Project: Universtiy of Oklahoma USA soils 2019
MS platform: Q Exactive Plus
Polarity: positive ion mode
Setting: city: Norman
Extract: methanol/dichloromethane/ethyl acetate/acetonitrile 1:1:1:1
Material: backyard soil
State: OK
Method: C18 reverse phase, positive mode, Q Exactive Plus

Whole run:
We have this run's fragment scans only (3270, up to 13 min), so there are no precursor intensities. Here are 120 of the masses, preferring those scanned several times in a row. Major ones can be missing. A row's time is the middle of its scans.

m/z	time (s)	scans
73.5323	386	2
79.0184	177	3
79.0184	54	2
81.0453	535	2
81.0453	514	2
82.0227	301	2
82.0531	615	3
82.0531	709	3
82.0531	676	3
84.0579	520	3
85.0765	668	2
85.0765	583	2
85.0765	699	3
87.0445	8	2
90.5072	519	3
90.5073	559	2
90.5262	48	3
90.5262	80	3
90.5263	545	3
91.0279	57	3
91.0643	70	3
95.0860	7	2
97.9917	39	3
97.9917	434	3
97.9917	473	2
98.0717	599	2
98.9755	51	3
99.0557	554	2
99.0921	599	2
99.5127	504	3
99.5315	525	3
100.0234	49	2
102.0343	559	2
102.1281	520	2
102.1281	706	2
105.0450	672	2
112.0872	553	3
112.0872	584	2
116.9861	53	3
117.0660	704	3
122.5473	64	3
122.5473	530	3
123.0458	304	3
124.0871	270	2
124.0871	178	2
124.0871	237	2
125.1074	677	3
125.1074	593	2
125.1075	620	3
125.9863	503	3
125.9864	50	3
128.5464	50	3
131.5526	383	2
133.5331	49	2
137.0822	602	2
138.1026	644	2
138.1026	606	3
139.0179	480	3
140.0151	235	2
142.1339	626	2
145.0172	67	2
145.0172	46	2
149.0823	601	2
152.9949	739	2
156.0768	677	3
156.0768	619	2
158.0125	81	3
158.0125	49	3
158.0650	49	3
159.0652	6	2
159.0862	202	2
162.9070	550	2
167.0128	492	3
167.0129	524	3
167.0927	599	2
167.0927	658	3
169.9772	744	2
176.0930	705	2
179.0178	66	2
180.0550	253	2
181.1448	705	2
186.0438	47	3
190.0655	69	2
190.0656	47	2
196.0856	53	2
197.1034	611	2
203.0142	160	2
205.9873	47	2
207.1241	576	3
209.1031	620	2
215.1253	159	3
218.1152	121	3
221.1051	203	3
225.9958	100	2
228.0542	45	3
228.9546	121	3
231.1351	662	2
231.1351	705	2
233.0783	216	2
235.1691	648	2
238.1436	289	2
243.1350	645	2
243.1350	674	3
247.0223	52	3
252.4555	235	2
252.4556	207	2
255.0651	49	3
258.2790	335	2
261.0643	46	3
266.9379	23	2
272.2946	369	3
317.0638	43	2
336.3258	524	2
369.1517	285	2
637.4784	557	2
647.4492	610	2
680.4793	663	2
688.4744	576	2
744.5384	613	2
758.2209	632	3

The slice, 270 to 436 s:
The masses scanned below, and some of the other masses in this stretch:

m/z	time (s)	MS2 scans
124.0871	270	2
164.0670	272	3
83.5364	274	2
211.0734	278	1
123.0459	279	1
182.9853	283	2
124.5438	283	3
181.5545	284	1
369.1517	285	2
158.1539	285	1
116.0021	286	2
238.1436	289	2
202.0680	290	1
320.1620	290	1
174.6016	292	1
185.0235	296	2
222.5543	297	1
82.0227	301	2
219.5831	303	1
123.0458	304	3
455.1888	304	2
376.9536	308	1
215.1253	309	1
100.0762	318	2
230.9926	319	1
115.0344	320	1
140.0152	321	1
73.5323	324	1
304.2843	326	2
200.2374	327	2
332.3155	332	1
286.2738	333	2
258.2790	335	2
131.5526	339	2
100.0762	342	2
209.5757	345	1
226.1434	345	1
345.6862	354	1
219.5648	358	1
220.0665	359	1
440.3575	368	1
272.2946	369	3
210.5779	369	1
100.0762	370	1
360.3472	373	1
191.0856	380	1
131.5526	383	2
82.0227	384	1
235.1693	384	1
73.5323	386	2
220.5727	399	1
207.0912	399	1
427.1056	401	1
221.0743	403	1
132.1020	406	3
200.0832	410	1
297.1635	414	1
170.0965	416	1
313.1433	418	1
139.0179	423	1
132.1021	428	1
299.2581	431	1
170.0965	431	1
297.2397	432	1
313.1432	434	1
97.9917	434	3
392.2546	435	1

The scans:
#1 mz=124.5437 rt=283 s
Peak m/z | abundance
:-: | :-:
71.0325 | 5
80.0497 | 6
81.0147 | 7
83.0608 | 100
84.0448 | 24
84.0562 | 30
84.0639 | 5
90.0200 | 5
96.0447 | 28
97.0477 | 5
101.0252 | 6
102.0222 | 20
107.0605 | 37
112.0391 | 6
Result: No formula scored well. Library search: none.

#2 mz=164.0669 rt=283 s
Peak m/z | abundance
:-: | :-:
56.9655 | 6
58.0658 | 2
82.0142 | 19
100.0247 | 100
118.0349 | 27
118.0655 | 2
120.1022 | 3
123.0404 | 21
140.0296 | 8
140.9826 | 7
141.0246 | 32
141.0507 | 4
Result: Probably not a sample metabolite as such: magnesium adduct ion, MgC6H10N3O+. Confidence 0.56.

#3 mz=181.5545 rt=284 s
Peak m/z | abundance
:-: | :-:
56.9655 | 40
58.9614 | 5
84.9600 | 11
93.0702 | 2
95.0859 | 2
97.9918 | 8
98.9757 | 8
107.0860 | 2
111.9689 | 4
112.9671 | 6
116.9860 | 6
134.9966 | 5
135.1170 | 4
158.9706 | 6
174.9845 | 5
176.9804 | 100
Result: Likely inorganic or metal-containing ion. Confidence 0.80.

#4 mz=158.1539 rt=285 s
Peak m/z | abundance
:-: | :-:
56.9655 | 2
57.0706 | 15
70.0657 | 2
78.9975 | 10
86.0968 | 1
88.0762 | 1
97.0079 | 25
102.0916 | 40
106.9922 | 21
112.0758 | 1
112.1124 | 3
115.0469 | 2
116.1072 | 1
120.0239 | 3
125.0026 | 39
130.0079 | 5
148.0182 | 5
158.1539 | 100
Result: Ion C9H20NO+, likely [M+H]+ of C9H19NO; structure open.

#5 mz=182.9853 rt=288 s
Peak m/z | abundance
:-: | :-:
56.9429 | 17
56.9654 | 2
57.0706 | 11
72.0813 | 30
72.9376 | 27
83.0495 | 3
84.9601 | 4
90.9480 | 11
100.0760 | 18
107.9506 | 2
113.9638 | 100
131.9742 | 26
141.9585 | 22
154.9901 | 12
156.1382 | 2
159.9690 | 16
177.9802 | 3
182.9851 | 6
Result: Probably not a sample metabolite as such: iron adduct ion, FeC5H7N2O2+. Confidence 0.82.

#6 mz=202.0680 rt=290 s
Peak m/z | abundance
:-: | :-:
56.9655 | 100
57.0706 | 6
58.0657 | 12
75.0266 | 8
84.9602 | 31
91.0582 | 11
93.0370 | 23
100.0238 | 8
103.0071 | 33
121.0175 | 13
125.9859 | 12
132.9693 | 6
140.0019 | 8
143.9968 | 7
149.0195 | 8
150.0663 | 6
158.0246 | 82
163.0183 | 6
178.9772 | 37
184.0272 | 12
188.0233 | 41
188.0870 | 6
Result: Probably not a sample metabolite as such: calcium adduct ion, CaC6H16N3S+. Confidence 0.53.

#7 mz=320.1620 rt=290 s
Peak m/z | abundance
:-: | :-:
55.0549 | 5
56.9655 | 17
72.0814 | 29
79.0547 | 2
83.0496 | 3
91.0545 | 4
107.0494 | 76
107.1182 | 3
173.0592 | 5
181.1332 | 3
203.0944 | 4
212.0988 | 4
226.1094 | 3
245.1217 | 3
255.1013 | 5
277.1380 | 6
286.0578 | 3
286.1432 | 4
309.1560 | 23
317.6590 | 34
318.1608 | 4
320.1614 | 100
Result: Fragments with one fitting formula: 91.0545 C7H7+, 72.0814 C4H10N+, 55.0549 C4H7+. No formula scored well. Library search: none.

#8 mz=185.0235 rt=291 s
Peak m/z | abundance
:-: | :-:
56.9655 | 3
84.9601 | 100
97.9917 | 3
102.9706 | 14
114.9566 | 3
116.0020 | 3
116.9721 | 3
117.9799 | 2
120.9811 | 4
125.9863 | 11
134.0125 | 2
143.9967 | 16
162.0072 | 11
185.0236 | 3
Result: Probably not a sample metabolite as such: calcium adduct ion, CaC5H9N2O3+. Confidence 0.93.

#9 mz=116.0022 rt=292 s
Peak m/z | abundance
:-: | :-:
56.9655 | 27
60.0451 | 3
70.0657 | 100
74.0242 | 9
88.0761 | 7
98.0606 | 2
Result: No formula scored well. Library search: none.

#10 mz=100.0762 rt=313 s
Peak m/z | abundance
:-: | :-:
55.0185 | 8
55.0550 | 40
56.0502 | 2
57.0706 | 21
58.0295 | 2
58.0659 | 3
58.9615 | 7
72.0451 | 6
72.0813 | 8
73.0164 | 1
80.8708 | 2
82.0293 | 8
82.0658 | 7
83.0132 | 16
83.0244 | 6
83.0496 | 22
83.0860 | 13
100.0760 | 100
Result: Ion C5H10NO+, likely [M+H]+ of C5H9NO; structure open. Confidence 0.72.
Peak formulas, by exact mass:
55.0185 C3H3O+ (C2H7N lost)
55.0550 C4H7+ (CH3NO lost)
56.0502 C3H6N+ (C2H4O lost)
57.0706 C4H9+ (HNCO lost)
58.0295 C2H4NO+ (C3H6 lost)
58.0659 C3H8N+ (C2H2O lost)
72.0451 C3H6NO+ (C2H4 lost)
72.0813 C4H10N+ (CO lost)
82.0658 C5H8N+ (H2O lost)
83.0496 C5H7O+ (NH3 lost)
100.0760 C5H10NO+ precursor

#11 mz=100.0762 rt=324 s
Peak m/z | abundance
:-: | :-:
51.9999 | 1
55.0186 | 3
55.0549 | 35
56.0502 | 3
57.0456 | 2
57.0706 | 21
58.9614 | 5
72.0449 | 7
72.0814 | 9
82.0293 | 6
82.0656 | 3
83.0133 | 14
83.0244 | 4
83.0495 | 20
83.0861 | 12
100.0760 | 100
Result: The ion is C5H10NO+. Confidence 1.00.
Peak formulas, by exact mass:
55.0186 C3H3O+ (C2H7N lost)
55.0549 C4H7+ (CH3NO lost)
56.0502 C3H6N+ (C2H4O lost)
57.0706 C4H9+ (HNCO lost)
72.0449 C3H6NO+ (C2H4 lost)
72.0814 C4H10N+ (CO lost)
82.0656 C5H8N+ (H2O lost)
83.0495 C5H7O+ (NH3 lost)
100.0760 C5H10NO+ precursor

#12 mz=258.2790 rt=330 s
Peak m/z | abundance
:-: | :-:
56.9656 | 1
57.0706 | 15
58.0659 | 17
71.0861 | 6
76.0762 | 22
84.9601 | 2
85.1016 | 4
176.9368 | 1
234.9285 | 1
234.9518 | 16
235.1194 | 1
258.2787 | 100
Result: Ion C16H36NO+, likely [M+H]+ of C16H35NO; structure open. Confidence 0.93.
Possible structures for C16H35NO [M+H]+ (probability):
2-[methyl(tridecyl)amino]ethanol, CCCCCCCCCCCCCN(C)CCO (18%)
something else (82%)
Peak formulas, by exact mass:
57.0706 C4H9+
58.0659 C3H8N+
71.0861 C5H11+
76.0762 C3H10NO+
85.1016 C6H13+
258.2787 C16H36NO+ precursor

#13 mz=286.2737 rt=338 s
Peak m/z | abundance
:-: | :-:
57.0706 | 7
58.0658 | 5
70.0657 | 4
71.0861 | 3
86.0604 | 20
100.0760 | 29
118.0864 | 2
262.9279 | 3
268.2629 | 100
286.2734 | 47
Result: Ion C17H36NO2+, likely [M+H]+ of C17H35NO2; structure open. Confidence 0.90.
Peak formulas, by exact mass:
57.0706 C4H9+
58.0658 C3H8N+
70.0657 C4H8N+
86.0604 C4H8NO+
100.0760 C5H10NO+
268.2629 C17H34NO+ (H2O lost)
286.2734 C17H36NO2+ precursor

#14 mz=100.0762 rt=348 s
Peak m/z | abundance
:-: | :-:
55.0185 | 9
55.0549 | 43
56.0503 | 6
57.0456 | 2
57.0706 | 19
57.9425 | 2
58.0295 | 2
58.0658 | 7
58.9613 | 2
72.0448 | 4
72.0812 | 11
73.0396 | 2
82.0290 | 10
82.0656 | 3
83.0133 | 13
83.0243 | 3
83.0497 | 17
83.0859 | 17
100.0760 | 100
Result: Ion C5H10NO+, likely [M+H]+ of C5H9NO; structure open. Confidence 0.72.
Peak formulas, by exact mass:
55.0185 C3H3O+ (C2H7N lost)
55.0549 C4H7+ (CH3NO lost)
56.0503 C3H6N+ (C2H4O lost)
57.0706 C4H9+ (HNCO lost)
58.0295 C2H4NO+ (C3H6 lost)
58.0658 C3H8N+ (C2H2O lost)
72.0448 C3H6NO+ (C2H4 lost)
72.0812 C4H10N+ (CO lost)
82.0656 C5H8N+ (H2O lost)
83.0497 C5H7O+ (NH3 lost)
100.0760 C5H10NO+ precursor

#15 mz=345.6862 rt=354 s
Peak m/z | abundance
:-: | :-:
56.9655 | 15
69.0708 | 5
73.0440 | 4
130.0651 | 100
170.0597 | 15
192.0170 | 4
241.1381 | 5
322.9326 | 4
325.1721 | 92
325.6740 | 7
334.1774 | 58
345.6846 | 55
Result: Fragments with one fitting formula: 130.0651 C9H8N+, 69.0708 C5H9+. No formula scored well. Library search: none.

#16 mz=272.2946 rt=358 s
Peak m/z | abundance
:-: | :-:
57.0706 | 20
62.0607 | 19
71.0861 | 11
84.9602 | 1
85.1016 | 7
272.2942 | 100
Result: Ion C17H38NO+, likely [M+H]+ of C17H37NO; structure open. Confidence 0.99.
Possible structures for C17H37NO [M+H]+ (probability):
CCCCCCCCCCCCCC(C)NCCO (in silico) (12%)
2-pentadecoxyethanamine, CCCCCCCCCCCCCCCOCCN (10%)
something else (78%)
Peak formulas, by exact mass:
57.0706 C4H9+
62.0607 C2H8NO+
71.0861 C5H11+
85.1016 C6H13+
272.2942 C17H38NO+ precursor

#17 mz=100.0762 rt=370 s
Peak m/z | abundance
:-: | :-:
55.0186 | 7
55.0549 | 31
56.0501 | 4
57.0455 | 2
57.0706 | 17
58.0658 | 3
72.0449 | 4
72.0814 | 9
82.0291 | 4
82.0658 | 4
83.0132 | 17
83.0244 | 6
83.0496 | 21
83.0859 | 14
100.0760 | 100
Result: The ion is C5H10NO+. Confidence 1.00.
Peak formulas, by exact mass:
55.0186 C3H3O+ (C2H7N lost)
55.0549 C4H7+ (CH3NO lost)
56.0501 C3H6N+ (C2H4O lost)
57.0706 C4H9+ (HNCO lost)
58.0658 C3H8N+ (C2H2O lost)
72.0449 C3H6NO+ (C2H4 lost)
72.0814 C4H10N+ (CO lost)
82.0658 C5H8N+ (H2O lost)
83.0496 C5H7O+ (NH3 lost)
100.0760 C5H10NO+ precursor

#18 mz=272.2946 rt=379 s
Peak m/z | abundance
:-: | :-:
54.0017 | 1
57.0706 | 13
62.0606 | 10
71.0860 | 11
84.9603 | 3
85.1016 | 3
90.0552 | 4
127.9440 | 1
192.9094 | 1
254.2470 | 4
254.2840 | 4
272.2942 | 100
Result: Ion C17H38NO+, likely [M+H]+ of C17H37NO; structure open. Confidence 0.96.
Possible structures for C17H37NO [M+H]+ (probability):
CCCCCCCCCCCCCC(C)NCCO (in silico) (12%)
2-pentadecoxyethanamine, CCCCCCCCCCCCCCCOCCN (10%)
something else (78%)
Peak formulas, by exact mass:
57.0706 C4H9+
62.0606 C2H8NO+
71.0860 C5H11+
85.1016 C6H13+
254.2840 C17H36N+ (H2O lost)
272.2942 C17H38NO+ precursor

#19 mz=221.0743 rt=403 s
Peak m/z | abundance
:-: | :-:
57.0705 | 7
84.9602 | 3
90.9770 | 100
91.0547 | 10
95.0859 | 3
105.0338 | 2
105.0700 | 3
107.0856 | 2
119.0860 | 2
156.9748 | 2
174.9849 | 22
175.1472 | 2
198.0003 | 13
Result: Fragments with one fitting formula: 91.0547 C7H7+, 57.0705 C4H9+. No formula scored well. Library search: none.

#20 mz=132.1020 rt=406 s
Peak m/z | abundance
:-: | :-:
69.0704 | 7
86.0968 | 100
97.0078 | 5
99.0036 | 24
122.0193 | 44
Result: Ion C6H14NO2+, likely [M+H]+ of C6H13NO2; structure open. Confidence 0.99.
Possible structures for C6H13NO2 [M+H]+ (probability):
Leucine, CC(C)CC(N)C(=O)O (30%)
Isoleucine, CCC(C)C(N)C(=O)O (13%)
Norleucine, CCCCC(N)C(=O)O (3%)
something else (54%)
Peak formulas, by exact mass:
69.0704 C5H9+ (CH5NO2 lost)
86.0968 C5H12N+ (CH2O2 lost)

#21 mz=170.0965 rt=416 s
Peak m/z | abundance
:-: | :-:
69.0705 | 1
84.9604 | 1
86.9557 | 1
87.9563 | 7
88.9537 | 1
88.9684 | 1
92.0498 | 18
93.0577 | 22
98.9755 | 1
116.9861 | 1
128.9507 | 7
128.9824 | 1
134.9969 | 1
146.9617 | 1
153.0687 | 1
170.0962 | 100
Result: The ion is C12H12N+. Confidence 1.00.
Peak formulas, by exact mass:
92.0498 C6H6N+ (C6H6 lost)
93.0577 C6H7N+•
170.0962 C12H12N+ precursor

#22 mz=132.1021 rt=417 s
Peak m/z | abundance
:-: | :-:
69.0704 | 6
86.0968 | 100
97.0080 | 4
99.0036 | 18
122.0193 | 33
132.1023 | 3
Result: Ion C6H14NO2+, likely [M+H]+ of C6H13NO2; structure open. Confidence 0.99.
Possible structures for C6H13NO2 [M+H]+ (probability):
Leucine, CC(C)CC(N)C(=O)O (30%)
Isoleucine, CCC(C)C(N)C(=O)O (13%)
Norleucine, CCCCC(N)C(=O)O (3%)
something else (54%)
Peak formulas, by exact mass:
69.0704 C5H9+ (CH5NO2 lost)
86.0968 C5H12N+ (CH2O2 lost)
132.1023 C6H14NO2+ precursor

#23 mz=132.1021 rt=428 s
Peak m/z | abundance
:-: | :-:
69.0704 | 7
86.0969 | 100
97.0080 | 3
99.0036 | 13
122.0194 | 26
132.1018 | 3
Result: Ion C6H14NO2+, likely [M+H]+ of C6H13NO2; structure open. Confidence 0.99. Class: Carboxylic acids and derivatives.
Possible structures for C6H13NO2 [M+H]+ (probability):
Leucine, CC(C)CC(N)C(=O)O (30%)
Isoleucine, CCC(C)C(N)C(=O)O (13%)
Norleucine, CCCCC(N)C(=O)O (3%)
something else (54%)
Peak formulas, by exact mass:
69.0704 C5H9+ (CH5NO2 lost)
86.0969 C5H12N+ (CH2O2 lost)
132.1018 C6H14NO2+ precursor

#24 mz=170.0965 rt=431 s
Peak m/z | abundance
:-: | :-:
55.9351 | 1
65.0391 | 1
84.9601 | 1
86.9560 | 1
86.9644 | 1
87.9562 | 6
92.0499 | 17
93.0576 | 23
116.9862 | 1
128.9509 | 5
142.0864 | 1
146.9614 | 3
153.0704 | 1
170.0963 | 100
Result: The ion is C12H12N+. Confidence 1.00.
Peak formulas, by exact mass:
92.0499 C6H6N+ (C6H6 lost)
93.0576 C6H7N+•
170.0963 C12H12N+ precursor

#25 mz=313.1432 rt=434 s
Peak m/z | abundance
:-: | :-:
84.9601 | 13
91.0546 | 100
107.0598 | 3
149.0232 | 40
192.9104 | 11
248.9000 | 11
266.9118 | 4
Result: Benzyl butyl phthalate, CCCCOC(=O)c1ccccc1C(=O)OCc1ccccc1 or a close isomer (C19H20O4, [M+H]+). Confidence 0.91.
Peak formulas, by exact mass:
91.0546 C7H7+
149.0232 C8H5O3+

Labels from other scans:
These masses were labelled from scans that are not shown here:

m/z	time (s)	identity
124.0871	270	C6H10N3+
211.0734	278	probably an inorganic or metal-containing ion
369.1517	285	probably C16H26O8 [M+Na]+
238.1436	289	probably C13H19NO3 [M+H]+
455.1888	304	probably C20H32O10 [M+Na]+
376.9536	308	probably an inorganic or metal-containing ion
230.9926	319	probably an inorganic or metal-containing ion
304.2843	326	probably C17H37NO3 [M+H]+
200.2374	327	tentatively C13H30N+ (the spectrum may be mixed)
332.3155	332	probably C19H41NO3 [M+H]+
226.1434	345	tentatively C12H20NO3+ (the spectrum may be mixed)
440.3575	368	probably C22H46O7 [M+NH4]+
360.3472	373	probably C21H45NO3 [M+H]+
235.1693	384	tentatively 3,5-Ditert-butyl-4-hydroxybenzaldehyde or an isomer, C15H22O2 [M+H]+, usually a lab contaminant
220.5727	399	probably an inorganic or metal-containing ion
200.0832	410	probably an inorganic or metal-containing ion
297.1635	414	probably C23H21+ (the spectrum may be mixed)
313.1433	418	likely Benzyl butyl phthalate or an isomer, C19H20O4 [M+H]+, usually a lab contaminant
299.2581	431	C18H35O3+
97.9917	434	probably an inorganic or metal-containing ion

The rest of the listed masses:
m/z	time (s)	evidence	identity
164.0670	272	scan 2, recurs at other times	probably a magnesium adduct ion (perhaps background, or a peak's tail)
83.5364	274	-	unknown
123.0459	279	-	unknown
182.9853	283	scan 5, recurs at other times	probably an iron adduct ion (perhaps background, or a peak's tail)
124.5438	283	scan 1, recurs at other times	unknown (perhaps background, or a peak's tail)
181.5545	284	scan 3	probably an inorganic or metal-containing ion
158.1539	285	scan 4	probably C9H19NO [M+H]+
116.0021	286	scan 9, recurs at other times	unknown (perhaps background, or a peak's tail)
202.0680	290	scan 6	probably a calcium adduct ion
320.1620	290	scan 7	unknown
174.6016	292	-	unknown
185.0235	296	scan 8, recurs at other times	probably a calcium adduct ion (perhaps background, or a peak's tail)
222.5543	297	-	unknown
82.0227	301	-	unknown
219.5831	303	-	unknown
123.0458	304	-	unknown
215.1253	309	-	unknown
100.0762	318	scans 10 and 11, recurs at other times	probably C5H9NO [M+H]+ (perhaps background, or a peak's tail)
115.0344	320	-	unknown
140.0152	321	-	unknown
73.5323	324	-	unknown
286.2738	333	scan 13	probably C17H35NO2 [M+H]+
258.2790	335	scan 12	probably C16H35NO [M+H]+
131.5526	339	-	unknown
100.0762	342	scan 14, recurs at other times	probably C5H9NO [M+H]+ (perhaps background, or a peak's tail)
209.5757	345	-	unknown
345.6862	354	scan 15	unknown
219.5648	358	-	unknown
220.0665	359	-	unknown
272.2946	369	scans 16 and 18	probably C17H37NO [M+H]+
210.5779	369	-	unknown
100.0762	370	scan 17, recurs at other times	C5H10NO+ (perhaps background, or a peak's tail)
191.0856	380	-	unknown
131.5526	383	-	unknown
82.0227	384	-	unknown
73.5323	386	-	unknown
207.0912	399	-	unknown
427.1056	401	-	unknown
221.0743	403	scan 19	unknown
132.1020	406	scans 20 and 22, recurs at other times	probably C6H13NO2 [M+H]+ (perhaps background, or a peak's tail)
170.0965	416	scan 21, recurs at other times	C12H12N+ (perhaps background, or a peak's tail)
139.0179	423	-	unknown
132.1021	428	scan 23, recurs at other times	probably C6H13NO2 [M+H]+ (perhaps background, or a peak's tail)
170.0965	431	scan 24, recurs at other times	C12H12N+ (perhaps background, or a peak's tail)
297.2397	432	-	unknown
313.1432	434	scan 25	Benzyl butyl phthalate or an isomer, C19H20O4 [M+H]+, usually a lab contaminant
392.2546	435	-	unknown